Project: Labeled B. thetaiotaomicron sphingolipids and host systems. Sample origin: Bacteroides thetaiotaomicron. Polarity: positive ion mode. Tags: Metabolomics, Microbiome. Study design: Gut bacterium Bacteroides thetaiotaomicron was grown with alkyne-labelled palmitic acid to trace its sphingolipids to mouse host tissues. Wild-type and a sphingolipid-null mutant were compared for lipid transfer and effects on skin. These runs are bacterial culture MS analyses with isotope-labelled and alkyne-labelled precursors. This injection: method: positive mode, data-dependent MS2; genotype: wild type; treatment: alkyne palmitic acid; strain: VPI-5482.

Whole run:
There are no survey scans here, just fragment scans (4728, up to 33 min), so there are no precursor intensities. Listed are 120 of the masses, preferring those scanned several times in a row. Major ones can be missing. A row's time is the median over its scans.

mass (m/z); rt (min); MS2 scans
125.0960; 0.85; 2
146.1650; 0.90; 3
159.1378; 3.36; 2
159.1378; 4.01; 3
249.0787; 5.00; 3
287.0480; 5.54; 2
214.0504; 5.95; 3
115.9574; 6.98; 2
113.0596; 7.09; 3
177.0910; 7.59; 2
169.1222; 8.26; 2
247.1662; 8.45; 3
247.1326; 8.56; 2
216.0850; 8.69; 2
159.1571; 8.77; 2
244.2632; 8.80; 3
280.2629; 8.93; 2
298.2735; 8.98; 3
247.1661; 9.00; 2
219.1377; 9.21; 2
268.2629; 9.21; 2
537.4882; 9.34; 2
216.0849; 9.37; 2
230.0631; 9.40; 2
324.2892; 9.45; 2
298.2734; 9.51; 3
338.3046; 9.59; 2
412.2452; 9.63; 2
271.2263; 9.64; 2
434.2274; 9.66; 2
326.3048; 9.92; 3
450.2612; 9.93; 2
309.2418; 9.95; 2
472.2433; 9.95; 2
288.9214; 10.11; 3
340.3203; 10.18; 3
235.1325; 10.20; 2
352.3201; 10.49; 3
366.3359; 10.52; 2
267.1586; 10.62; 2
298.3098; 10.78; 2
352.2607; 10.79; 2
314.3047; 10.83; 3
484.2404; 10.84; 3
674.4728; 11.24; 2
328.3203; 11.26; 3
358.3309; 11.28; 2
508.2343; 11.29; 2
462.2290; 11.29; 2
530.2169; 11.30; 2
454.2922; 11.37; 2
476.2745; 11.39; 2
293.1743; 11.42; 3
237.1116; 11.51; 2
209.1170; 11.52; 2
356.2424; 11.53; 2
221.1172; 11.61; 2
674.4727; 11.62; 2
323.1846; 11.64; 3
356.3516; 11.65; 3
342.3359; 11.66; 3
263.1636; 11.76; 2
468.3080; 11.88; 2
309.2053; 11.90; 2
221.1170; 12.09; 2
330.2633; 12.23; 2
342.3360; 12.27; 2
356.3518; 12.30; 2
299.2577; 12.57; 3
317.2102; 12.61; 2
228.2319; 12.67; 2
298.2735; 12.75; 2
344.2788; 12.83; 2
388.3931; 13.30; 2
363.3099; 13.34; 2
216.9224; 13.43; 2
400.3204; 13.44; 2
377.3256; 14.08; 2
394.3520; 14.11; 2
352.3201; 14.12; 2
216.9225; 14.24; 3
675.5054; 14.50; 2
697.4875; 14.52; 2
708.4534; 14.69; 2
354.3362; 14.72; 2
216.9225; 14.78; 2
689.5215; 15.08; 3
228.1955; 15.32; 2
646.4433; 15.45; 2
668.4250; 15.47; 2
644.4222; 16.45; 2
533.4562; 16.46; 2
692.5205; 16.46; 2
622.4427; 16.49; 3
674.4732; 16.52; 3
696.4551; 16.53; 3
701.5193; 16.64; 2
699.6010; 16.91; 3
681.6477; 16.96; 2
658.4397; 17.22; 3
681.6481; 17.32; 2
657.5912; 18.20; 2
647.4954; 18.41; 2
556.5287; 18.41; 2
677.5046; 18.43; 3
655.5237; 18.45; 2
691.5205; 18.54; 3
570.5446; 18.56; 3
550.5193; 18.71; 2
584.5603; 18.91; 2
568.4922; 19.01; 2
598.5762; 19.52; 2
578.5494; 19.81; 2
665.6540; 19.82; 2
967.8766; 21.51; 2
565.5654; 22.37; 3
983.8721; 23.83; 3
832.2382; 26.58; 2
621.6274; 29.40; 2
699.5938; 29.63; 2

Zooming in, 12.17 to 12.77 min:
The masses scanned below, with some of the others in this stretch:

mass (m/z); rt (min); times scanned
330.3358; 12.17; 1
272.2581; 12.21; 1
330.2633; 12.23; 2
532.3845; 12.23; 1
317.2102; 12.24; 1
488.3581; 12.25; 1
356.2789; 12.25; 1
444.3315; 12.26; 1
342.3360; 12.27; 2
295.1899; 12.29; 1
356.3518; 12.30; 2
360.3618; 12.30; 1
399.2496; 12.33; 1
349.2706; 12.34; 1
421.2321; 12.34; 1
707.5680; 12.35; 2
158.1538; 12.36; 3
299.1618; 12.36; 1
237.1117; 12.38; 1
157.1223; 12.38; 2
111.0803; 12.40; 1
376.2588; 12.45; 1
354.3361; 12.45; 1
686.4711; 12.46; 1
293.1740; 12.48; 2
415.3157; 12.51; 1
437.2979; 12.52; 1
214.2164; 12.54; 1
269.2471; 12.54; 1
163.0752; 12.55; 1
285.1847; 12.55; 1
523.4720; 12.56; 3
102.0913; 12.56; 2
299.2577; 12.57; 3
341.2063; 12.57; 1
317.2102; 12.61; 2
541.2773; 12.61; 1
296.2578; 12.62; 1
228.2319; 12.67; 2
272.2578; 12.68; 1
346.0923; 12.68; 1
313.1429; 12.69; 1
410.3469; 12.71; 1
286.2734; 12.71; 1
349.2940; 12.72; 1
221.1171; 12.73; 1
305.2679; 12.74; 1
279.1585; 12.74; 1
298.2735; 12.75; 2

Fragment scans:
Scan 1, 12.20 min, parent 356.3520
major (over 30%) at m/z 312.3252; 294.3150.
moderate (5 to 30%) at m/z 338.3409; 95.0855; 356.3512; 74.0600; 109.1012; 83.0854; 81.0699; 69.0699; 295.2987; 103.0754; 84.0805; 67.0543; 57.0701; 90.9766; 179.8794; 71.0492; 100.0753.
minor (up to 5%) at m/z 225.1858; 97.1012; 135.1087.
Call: C22H46NO2+; most likely C22H45NO2 as [M+H]+. No structure assigned.
Assigned peaks:
- 356.3512 = C22H46NO2+ (precursor)
- 338.3409 = C22H44NO+ loss of H2O
- 312.3252 = C20H42NO+ loss of C2H4O
- 295.2987 = C20H39O+ loss of C2H7NO
- 294.3150 = C20H40N+ loss of C2H6O2
- 109.1012 = C8H13+
- 103.0754 = C5H11O2+
- 100.0753 = C5H10NO+
- 97.1012 = C7H13+
- 95.0855 = C7H11+
- 84.0805 = C5H10N+
- 83.0854 = C6H11+
- 81.0699 = C6H9+
- 74.0600 = C3H8NO+
- 71.0492 = C4H7O+
- 69.0699 = C5H9+
- 67.0543 = C5H7+
- 57.0701 = C4H9+

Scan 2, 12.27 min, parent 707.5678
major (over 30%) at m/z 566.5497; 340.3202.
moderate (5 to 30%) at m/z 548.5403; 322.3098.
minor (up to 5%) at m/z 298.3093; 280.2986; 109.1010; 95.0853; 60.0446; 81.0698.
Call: C38H80N2O7P+; most likely C38H79N2O7P as [M+H]+. No structure assigned. Likely class: Organic phosphoric acids and derivatives.
Assigned peaks:
- 566.5497 = C36H72NO3+
- 548.5403 = C36H70NO2+
- 340.3202 = C21H42NO2+
- 322.3098 = C21H40NO+

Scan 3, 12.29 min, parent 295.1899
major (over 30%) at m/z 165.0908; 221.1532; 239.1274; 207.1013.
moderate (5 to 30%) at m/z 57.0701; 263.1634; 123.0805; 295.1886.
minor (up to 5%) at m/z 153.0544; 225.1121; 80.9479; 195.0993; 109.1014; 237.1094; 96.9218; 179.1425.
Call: C17H27O4+; most likely C17H26O4 as [M+H]+. No structure assigned.
Assigned peaks:
- 295.1886 = C17H27O4+ (precursor)
- 263.1634 = C16H23O3+ loss of CH4O
- 239.1274 = C13H19O4+ loss of C4H8
- 221.1532 = C14H21O2+ loss of C3H6O2
- 207.1013 = C12H15O3+ loss of C5H12O
- 165.0908 = C10H13O2+
- 153.0544 = C8H9O3+
- 123.0805 = C8H11O+
- 57.0701 = C4H9+

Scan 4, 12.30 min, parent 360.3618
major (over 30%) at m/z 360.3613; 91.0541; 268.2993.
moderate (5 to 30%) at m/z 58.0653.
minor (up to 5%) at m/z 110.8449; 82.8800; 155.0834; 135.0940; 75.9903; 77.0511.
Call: [M]+ of C25H46N: Cetalkonium, CCCCCCCCCCCCCCCC[N+](C)(C)Cc1ccccc1, or an isomer much like it. Likely class: Benzene and substituted derivatives.
Assigned peaks:
- 360.3613 = C25H46N+ (precursor)
- 268.2993 = C18H38N+ loss of C7H8
- 91.0541 = C7H7+
- 58.0653 = C3H8N+

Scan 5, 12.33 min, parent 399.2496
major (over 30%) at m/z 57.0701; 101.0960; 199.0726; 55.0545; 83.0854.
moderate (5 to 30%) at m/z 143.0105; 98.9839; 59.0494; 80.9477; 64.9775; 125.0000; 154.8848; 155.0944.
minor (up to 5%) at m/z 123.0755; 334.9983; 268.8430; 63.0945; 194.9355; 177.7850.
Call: [M+H]+ of Tri(butoxyethyl)phosphate (C18H39O7P); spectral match. CCCCOCCOP(=O)(OCCOCCCC)OCCOCCCC. Class: Organic phosphoric acids and derivatives.
Assigned peaks:
- 199.0726 = C6H16O5P+
- 143.0105 = C2H8O5P+
- 125.0000 = C2H6O4P+
- 101.0960 = C6H13O+ (*CCOCCCC)
- 98.9839 = H4O4P+
- 83.0854 = C6H11+
- 59.0494 = C3H7O+
- 57.0701 = C4H9+ (*CCCC)
- 55.0545 = C4H7+

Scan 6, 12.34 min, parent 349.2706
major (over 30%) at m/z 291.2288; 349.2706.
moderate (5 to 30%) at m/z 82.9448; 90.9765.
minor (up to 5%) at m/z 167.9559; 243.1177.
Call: Best ion formula, uncertain: C20H38NaO3+.
Assigned peaks:
- 349.2706 = C20H38NaO3+ (precursor)
- 291.2288 = C17H32NaO2+ loss of C3H6O

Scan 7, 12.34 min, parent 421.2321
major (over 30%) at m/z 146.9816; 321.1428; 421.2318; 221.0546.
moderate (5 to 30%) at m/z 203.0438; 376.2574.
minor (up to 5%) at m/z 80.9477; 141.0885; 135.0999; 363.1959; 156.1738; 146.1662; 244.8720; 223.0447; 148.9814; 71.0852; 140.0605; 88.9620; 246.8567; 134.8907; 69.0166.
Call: Appears at about the same time as scan 5, and together they fit one molecule, C18H39O7P, as [M+H]+ there and [M+Na]+ here. The ion is then C18H39NaO7P+.
Structure candidates for C18H39O7P [M+Na]+, most likely first:
- Tri(butoxyethyl)phosphate, CCCCOCCOP(=O)(OCCOCCCC)OCCOCCCC 17%
- not listed 83%
Assigned peaks:
- 421.2318 = C18H39NaO7P+ (precursor)
- 321.1428 = C12H27NaO6P+
- 221.0546 = C6H15NaO5P+
- 203.0438 = C6H13NaO4P+
- 146.9816 = C2H5NaO4P+

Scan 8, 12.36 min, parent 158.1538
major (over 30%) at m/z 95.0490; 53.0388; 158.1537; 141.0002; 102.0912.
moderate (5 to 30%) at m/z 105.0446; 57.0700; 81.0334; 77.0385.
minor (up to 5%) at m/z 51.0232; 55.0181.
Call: C9H20NO+; most likely C9H19NO as [M+H]+. No structure assigned. Much of the strong signal is not assigned to this ion.

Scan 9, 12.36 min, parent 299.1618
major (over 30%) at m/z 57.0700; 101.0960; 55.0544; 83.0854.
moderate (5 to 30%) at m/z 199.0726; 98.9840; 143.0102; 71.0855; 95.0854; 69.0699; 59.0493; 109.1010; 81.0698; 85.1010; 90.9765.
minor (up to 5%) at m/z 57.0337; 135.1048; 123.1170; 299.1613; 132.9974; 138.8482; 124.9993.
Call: Formula C12H27O6P, ion [M+H]+. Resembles Bis(2-butoxyethyl) hydrogen phosphate (CCCCOCCOP(=O)(O)OCCOCCCC) but not peak for peak; possibly an isomer.
Assigned peaks:
- 299.1613 = C12H28O6P+ (precursor)
- 199.0726 = C6H16O5P+
- 143.0102 = C2H8O5P+
- 101.0960 = C6H13O+
- 98.9840 = H4O4P+
- 83.0854 = C6H11+
- 59.0493 = C3H7O+
- 57.0700 = C4H9+
- 55.0544 = C4H7+

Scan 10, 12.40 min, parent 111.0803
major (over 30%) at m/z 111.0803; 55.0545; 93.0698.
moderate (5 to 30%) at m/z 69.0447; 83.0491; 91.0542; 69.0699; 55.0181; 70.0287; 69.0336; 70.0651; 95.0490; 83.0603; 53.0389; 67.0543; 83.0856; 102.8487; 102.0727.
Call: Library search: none. No formula scored well. Mass differences fit H2O to 93.0698, C2H4 to 83.0491, C2H2O to 69.0699, C4H8 to 55.0181. Low-mass fragments fit 95.0490 C6H7O+, 93.0698 C7H9+, 83.0856 C6H11+, 83.0603 C4H7N2+, 83.0491 C5H7O+, 70.0651 C4H8N+, 69.0699 C5H9+, 69.0447 C3H5N2+, 69.0336 C4H5O+, 67.0543 C5H7+, 55.0545 C4H7+, 55.0181 C3H3O+, 53.0389 C4H5+. Commonly read as 70.0651 (proline immonium), though other structures fit.

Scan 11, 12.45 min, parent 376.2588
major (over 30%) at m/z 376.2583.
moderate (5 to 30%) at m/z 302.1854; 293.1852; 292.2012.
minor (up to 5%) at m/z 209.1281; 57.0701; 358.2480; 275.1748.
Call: [M+H]+ of C21H33N3O3, probably CC(C)(C)C(=O)Nc1cc(NC(=O)C(C)(C)C)cc(NC(=O)C(C)(C)C)c1. Likely class: Benzene and substituted derivatives.
Structure candidates for C21H33N3O3 [M+H]+, most likely first:
- CC(C)(C)C(=O)Nc1cc(NC(=O)C(C)(C)C)cc(NC(=O)C(C)(C)C)c1 76%
- not listed 24%
Assigned peaks:
- 376.2583 = C21H34N3O3+ (precursor)
- 358.2480 = C21H32N3O2+ loss of H2O
- 302.1854 = C17H24N3O2+ loss of C4H10O
- 293.1852 = C16H25N2O3+ loss of C5H9N
- 292.2012 = C16H26N3O2+ (*Nc1cc(NC(=O)C(C)(C)C)cc(NC(=O)C(C)(C)C)c1)
- 275.1748 = C16H23N2O2+ (*c1cc(NC(=O)C(C)(C)C)cc(NC(=O)C(C)(C)C)c1)
- 209.1281 = C11H17N2O2+
- 57.0701 = C4H9+ (*C(C)(C)C)

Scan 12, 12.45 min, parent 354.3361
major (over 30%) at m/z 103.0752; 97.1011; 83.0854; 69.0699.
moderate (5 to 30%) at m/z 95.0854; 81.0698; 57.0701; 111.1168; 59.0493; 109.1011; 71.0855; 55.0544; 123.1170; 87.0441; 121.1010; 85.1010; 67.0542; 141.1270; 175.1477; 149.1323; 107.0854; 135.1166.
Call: The ion is C22H44NO2+.
Assigned peaks:
- 175.1477 = C13H19+
- 149.1323 = C11H17+
- 141.1270 = C9H17O+
- 135.1166 = C10H15+
- 123.1170 = C9H15+
- 121.1010 = C9H13+
- 111.1168 = C8H15+
- 109.1011 = C8H13+
- 107.0854 = C8H11+
- 103.0752 = C5H11O2+
- 97.1011 = C7H13+
- 95.0854 = C7H11+
- 87.0441 = C4H7O2+
- 85.1010 = C6H13+
- 83.0854 = C6H11+
- 81.0698 = C6H9+
- 71.0855 = C5H11+
- 69.0699 = C5H9+
- 67.0542 = C5H7+
- 59.0493 = C3H7O+
- 57.0701 = C4H9+
- 55.0544 = C4H7+

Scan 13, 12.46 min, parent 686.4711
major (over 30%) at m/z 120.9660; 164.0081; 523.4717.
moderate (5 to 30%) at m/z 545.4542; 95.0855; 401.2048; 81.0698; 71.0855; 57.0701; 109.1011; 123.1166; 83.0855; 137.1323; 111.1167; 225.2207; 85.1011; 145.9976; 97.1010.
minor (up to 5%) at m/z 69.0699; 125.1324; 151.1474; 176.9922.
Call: The ion is C35H70NNaO8P+. Likely class: Glycerophospholipids.
Assigned peaks:
- 545.4542 = C33H62NaO4+
- 523.4717 = C33H63O4+
- 401.2048 = C18H35NaO6P+
- 225.2207 = C15H29O+
- 164.0081 = C2H8NNaO4P+
- 145.9976 = C2H6NNaO3P+
- 137.1323 = C10H17+
- 123.1166 = C9H15+
- 111.1167 = C8H15+
- 109.1011 = C8H13+
- 97.1010 = C7H13+
- 95.0855 = C7H11+
- 85.1011 = C6H13+
- 83.0855 = C6H11+
- 81.0698 = C6H9+
- 71.0855 = C5H11+
- 69.0699 = C5H9+
- 57.0701 = C4H9+

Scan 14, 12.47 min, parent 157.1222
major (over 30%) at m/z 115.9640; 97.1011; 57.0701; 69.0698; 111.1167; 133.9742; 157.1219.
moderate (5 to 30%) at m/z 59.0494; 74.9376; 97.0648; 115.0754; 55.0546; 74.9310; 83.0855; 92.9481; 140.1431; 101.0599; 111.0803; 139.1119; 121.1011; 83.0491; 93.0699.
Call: C9H17O2+; most likely C9H16O2 as [M+H]+. No structure assigned.
Assigned peaks:
- 157.1219 = C9H17O2+ (precursor)
- 139.1119 = C9H15O+ loss of H2O
- 121.1011 = C9H13+ loss of 2 H2O
- 115.0754 = C6H11O2+ loss of C3H6
- 111.1167 = C8H15+ loss of CH2O2
- 111.0803 = C7H11O+ loss of C2H6O
- 101.0599 = C5H9O2+ loss of C4H8
- 97.1011 = C7H13+ loss of C2H4O2
- 97.0648 = C6H9O+ loss of C3H8O
- 93.0699 = C7H9+
- 83.0855 = C6H11+ loss of C3H6O2
- 83.0491 = C5H7O+ loss of C4H10O
- 69.0698 = C5H9+ loss of C4H8O2
- 59.0494 = C3H7O+ loss of C6H10O
- 57.0701 = C4H9+
- 55.0546 = C4H7+

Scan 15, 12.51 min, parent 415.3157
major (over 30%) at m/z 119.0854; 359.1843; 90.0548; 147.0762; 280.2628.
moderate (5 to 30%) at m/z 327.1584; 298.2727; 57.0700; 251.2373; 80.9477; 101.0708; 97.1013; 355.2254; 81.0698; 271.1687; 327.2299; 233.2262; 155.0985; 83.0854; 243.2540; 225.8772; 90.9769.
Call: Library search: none. No formula scored well. Low-mass fragments fit 147.0762 C5H11N2O3+, 119.0854 C9H11+, 101.0708 C4H9N2O+, 97.1013 C7H13+, 90.0548 C3H8NO2+, 83.0854 C6H11+, 81.0698 C6H9+, 57.0700 C4H9+.

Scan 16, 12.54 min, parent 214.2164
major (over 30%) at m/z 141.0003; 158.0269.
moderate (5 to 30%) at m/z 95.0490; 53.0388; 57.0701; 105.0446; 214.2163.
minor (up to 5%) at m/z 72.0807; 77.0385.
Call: Best ion formula, uncertain: C13H28NO+. Much of the strong signal is not assigned to this ion.

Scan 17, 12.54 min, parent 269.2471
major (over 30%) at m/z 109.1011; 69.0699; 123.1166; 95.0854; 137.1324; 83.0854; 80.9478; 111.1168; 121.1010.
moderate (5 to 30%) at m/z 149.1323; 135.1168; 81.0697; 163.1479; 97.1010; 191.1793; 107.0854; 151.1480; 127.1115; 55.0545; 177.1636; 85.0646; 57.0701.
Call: C17H33O2+; most likely C17H32O2 as [M+H]+. No structure assigned.
Structure candidates for C17H32O2 [M+H]+, most likely first:
- CC(O)CC1C(C)(O)CCC2C(C)(C)CCCC21C 16%
- not listed 84%
Assigned peaks:
- 191.1793 = C14H23+
- 151.1480 = C11H19+
- 137.1324 = C10H17+
- 135.1168 = C10H15+
- 127.1115 = C8H15O+
- 123.1166 = C9H15+
- 121.1010 = C9H13+
- 111.1168 = C8H15+
- 109.1011 = C8H13+
- 107.0854 = C8H11+
- 97.1010 = C7H13+
- 95.0854 = C7H11+
- 85.0646 = C5H9O+
- 83.0854 = C6H11+
- 81.0697 = C6H9+
- 69.0699 = C5H9+
- 57.0701 = C4H9+
- 55.0545 = C4H7+

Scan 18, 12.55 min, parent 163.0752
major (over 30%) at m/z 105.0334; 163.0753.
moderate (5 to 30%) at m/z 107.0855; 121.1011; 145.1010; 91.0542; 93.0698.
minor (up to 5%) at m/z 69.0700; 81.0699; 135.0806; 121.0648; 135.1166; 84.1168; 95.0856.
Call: The ion is C10H11O2+.
Assigned peaks:
- 163.0753 = C10H11O2+ (precursor)
- 135.0806 = C9H11O+ loss of CO
- 121.0648 = C8H9O+ loss of C2H2O
- 107.0855 = C8H11+ loss of C2O2
- 105.0334 = C7H5O+ loss of C3H6O
- 93.0698 = C7H9+ loss of C3H2O2
- 91.0542 = C7H7+ loss of C3H4O2
- 81.0699 = C6H9+ loss of C4H2O2

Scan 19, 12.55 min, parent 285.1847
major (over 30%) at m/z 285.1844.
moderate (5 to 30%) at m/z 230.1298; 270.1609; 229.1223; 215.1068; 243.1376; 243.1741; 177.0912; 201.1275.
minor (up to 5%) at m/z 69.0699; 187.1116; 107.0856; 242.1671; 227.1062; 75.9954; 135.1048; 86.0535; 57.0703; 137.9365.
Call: The ion is C19H25O2+.
Assigned peaks:
- 285.1844 = C19H25O2+ (precursor)
- 270.1609 = C18H22O2+•
- 243.1741 = C17H23O+ loss of C2H2O
- 243.1376 = C16H19O2+ loss of C3H6
- 242.1671 = C17H22O+•
- 230.1298 = C15H18O2+•
- 229.1223 = C15H17O2+ loss of C4H8
- 227.1062 = C15H15O2+ loss of C4H10
- 215.1068 = C14H15O2+ loss of C5H10
- 201.1275 = C14H17O+ loss of C5H8O
- 187.1116 = C13H15O+ loss of C6H10O
- 177.0912 = C11H13O2+
- 107.0856 = C8H11+
- 69.0699 = C5H9+
- 57.0703 = C4H9+

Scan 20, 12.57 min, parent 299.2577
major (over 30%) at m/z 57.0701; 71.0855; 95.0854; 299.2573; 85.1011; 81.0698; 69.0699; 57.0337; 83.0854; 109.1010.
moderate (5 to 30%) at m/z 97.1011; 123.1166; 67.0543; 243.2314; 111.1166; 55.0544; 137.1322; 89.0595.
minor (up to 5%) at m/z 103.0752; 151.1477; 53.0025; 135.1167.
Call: The ion is C18H35O3+. Likely class: Glycerolipids.
Assigned peaks:
- 299.2573 = C18H35O3+ (precursor)
- 243.2314 = C15H31O2+ loss of C3H4O
- 137.1322 = C10H17+
- 123.1166 = C9H15+
- 111.1166 = C8H15+
- 109.1010 = C8H13+
- 103.0752 = C5H11O2+
- 97.1011 = C7H13+
- 95.0854 = C7H11+
- 85.1011 = C6H13+
- 83.0854 = C6H11+
- 81.0698 = C6H9+
- 71.0855 = C5H11+
- 69.0699 = C5H9+
- 67.0543 = C5H7+
- 57.0701 = C4H9+
- 57.0337 = C3H5O+
- 55.0544 = C4H7+

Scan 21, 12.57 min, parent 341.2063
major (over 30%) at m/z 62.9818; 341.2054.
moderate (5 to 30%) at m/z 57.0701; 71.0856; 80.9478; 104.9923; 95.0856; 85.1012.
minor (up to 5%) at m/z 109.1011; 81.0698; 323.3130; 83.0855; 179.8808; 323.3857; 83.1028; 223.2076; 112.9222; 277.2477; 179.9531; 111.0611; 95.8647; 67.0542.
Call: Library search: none. No formula scored well. Low-mass fragments fit 95.0856 C7H11+, 85.1012 C6H13+, 71.0856 C5H11+, 57.0701 C4H9+.

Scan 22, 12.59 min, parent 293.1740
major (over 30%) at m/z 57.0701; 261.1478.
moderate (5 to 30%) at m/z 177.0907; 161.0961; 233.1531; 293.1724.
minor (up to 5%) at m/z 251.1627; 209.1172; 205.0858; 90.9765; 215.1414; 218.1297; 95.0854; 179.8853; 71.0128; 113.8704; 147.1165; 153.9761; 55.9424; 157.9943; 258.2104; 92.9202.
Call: C17H25O4+; most likely C17H24O4 as [M+H]+. No structure assigned.
Assigned peaks:
- 293.1724 = C17H25O4+ (precursor)
- 261.1478 = C16H21O3+ loss of CH4O
- 233.1531 = C15H21O2+ loss of C2H4O2
- 209.1172 = C12H17O3+ loss of C5H8O
- 205.0858 = C12H13O3+ loss of C5H12O
- 177.0907 = C11H13O2+
- 161.0961 = C11H13O+
- 57.0701 = C4H9+

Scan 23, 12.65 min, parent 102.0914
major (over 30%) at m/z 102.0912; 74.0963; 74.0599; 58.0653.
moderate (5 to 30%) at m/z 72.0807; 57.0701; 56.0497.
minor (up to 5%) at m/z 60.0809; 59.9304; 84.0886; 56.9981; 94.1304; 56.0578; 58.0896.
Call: The ion is C5H12NO+. May be an in-source fragment.
Assigned peaks:
- 102.0912 = C5H12NO+ (precursor)
- 74.0963 = C4H12N+ loss of CO
- 74.0599 = C3H8NO+ loss of C2H4
- 72.0807 = C4H10N+ loss of CH2O
- 60.0809 = C3H10N+ loss of C2H2O
- 58.0653 = C3H8N+ loss of C2H4O
- 57.0701 = C4H9+ loss of CH3NO
- 56.0497 = C3H6N+ loss of C2H6O

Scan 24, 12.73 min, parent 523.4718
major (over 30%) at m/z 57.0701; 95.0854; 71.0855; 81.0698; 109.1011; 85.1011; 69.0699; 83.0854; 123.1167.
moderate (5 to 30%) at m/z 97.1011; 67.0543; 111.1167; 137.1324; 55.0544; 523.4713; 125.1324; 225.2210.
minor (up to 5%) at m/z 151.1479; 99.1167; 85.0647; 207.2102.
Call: The ion is C33H63O4+. Likely class: Glycerolipids.
Assigned peaks:
- 523.4713 = C33H63O4+ (precursor)
- 225.2210 = C15H29O+
- 151.1479 = C11H19+
- 137.1324 = C10H17+
- 125.1324 = C9H17+
- 123.1167 = C9H15+
- 111.1167 = C8H15+
- 109.1011 = C8H13+
- 99.1167 = C7H15+
- 97.1011 = C7H13+
- 95.0854 = C7H11+
- 85.1011 = C6H13+
- 83.0854 = C6H11+
- 81.0698 = C6H9+
- 71.0855 = C5H11+
- 69.0699 = C5H9+
- 67.0543 = C5H7+
- 57.0701 = C4H9+
- 55.0544 = C4H7+

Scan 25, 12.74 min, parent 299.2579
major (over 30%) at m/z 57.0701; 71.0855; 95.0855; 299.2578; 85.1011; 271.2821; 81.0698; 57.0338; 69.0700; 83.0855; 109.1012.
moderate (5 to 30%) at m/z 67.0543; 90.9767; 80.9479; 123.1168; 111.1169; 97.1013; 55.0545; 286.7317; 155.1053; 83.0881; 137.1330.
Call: The ion is C18H35O3+. Likely class: Glycerolipids.
Assigned peaks:
- 299.2578 = C18H35O3+ (precursor)
- 137.1330 = C10H17+
- 123.1168 = C9H15+
- 111.1169 = C8H15+
- 109.1012 = C8H13+
- 97.1013 = C7H13+
- 95.0855 = C7H11+
- 85.1011 = C6H13+
- 83.0855 = C6H11+
- 81.0698 = C6H9+
- 71.0855 = C5H11+
- 69.0700 = C5H9+
- 67.0543 = C5H7+
- 57.0701 = C4H9+
- 57.0338 = C3H5O+
- 55.0545 = C4H7+

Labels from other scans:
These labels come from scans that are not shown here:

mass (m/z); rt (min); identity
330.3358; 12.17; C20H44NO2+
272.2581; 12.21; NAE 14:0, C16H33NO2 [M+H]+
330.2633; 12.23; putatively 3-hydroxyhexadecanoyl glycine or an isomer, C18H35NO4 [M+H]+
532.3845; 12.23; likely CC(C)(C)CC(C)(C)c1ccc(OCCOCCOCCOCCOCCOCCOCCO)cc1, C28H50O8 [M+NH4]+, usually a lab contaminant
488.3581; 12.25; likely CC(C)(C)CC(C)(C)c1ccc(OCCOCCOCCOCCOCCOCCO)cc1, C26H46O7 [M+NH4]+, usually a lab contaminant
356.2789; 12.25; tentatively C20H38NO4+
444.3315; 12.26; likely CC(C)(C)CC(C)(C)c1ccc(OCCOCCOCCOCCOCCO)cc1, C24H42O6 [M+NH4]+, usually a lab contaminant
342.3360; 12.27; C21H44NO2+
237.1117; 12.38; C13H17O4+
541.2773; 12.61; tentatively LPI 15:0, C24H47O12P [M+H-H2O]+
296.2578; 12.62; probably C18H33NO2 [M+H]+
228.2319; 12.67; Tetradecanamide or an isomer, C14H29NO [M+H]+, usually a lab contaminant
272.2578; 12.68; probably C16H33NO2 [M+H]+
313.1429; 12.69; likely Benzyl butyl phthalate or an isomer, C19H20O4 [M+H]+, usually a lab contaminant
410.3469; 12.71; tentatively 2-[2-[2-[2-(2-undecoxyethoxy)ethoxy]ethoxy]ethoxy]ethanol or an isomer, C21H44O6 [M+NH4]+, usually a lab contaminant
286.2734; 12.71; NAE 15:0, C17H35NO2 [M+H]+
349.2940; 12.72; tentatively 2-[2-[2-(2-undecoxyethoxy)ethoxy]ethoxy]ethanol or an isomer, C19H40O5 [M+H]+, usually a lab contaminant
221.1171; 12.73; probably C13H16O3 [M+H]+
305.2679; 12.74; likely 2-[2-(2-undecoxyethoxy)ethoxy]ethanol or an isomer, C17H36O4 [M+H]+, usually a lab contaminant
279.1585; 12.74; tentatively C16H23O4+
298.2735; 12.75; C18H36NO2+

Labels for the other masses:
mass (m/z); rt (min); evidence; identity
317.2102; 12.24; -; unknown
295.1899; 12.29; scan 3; probably C17H26O4 [M+H]+
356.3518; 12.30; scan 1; probably C22H45NO2 [M+H]+
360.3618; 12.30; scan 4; Cetalkonium or an isomer, C25H46N [M]+, usually a lab contaminant
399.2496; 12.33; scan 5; putatively Tri(butoxyethyl)phosphate, C18H39O7P [M+H]+, usually a lab contaminant
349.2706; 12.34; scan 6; tentatively C20H38NaO3+
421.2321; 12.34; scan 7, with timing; probably [M+Na]+ of the molecule that gives 399.2496 (putatively Tri(butoxyethyl)phosphate), usually a lab contaminant
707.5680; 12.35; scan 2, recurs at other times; probably C38H79N2O7P [M+H]+ (perhaps background, or a peak's tail)
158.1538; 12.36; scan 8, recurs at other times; probably C9H19NO [M+H]+ (the spectrum may be mixed) (perhaps background, or a peak's tail)
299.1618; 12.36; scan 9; tentatively Bis(2-butoxyethyl) hydrogen phosphate or an isomer, C12H27O6P [M+H]+, usually a lab contaminant
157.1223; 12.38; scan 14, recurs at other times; probably C9H16O2 [M+H]+ (perhaps background, or a peak's tail)
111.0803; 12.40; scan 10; unknown
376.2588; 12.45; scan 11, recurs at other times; likely CC(C)(C)C(=O)Nc1cc(NC(=O)C(C)(C)C)cc(NC(=O)C(C)(C)C)c1, C21H33N3O3 [M+H]+, usually a lab contaminant (perhaps background, or a peak's tail)
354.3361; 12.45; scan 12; C22H44NO2+
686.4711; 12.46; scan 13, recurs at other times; C35H70NNaO8P+ (perhaps background, or a peak's tail)
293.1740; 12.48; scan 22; probably C17H24O4 [M+H]+
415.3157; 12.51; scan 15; unknown
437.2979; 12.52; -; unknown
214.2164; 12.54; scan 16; tentatively C13H28NO+ (the spectrum may be mixed)
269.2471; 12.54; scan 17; probably C17H32O2 [M+H]+
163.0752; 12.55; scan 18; C10H11O2+
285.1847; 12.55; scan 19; C19H25O2+
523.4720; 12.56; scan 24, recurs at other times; C33H63O4+ (perhaps background, or a peak's tail)
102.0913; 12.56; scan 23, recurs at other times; C5H12NO+ (perhaps background, or a peak's tail)
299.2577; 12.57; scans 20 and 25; C18H35O3+
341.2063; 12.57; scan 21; unknown
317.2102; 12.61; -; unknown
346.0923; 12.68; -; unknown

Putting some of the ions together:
- At 12.33 min, 2 masses probably come from one molecule, putatively Tri(butoxyethyl)phosphate (C18H39O7P), usually a lab contaminant: 399.2496 [M+H]+ and 421.2321 [M+Na]+.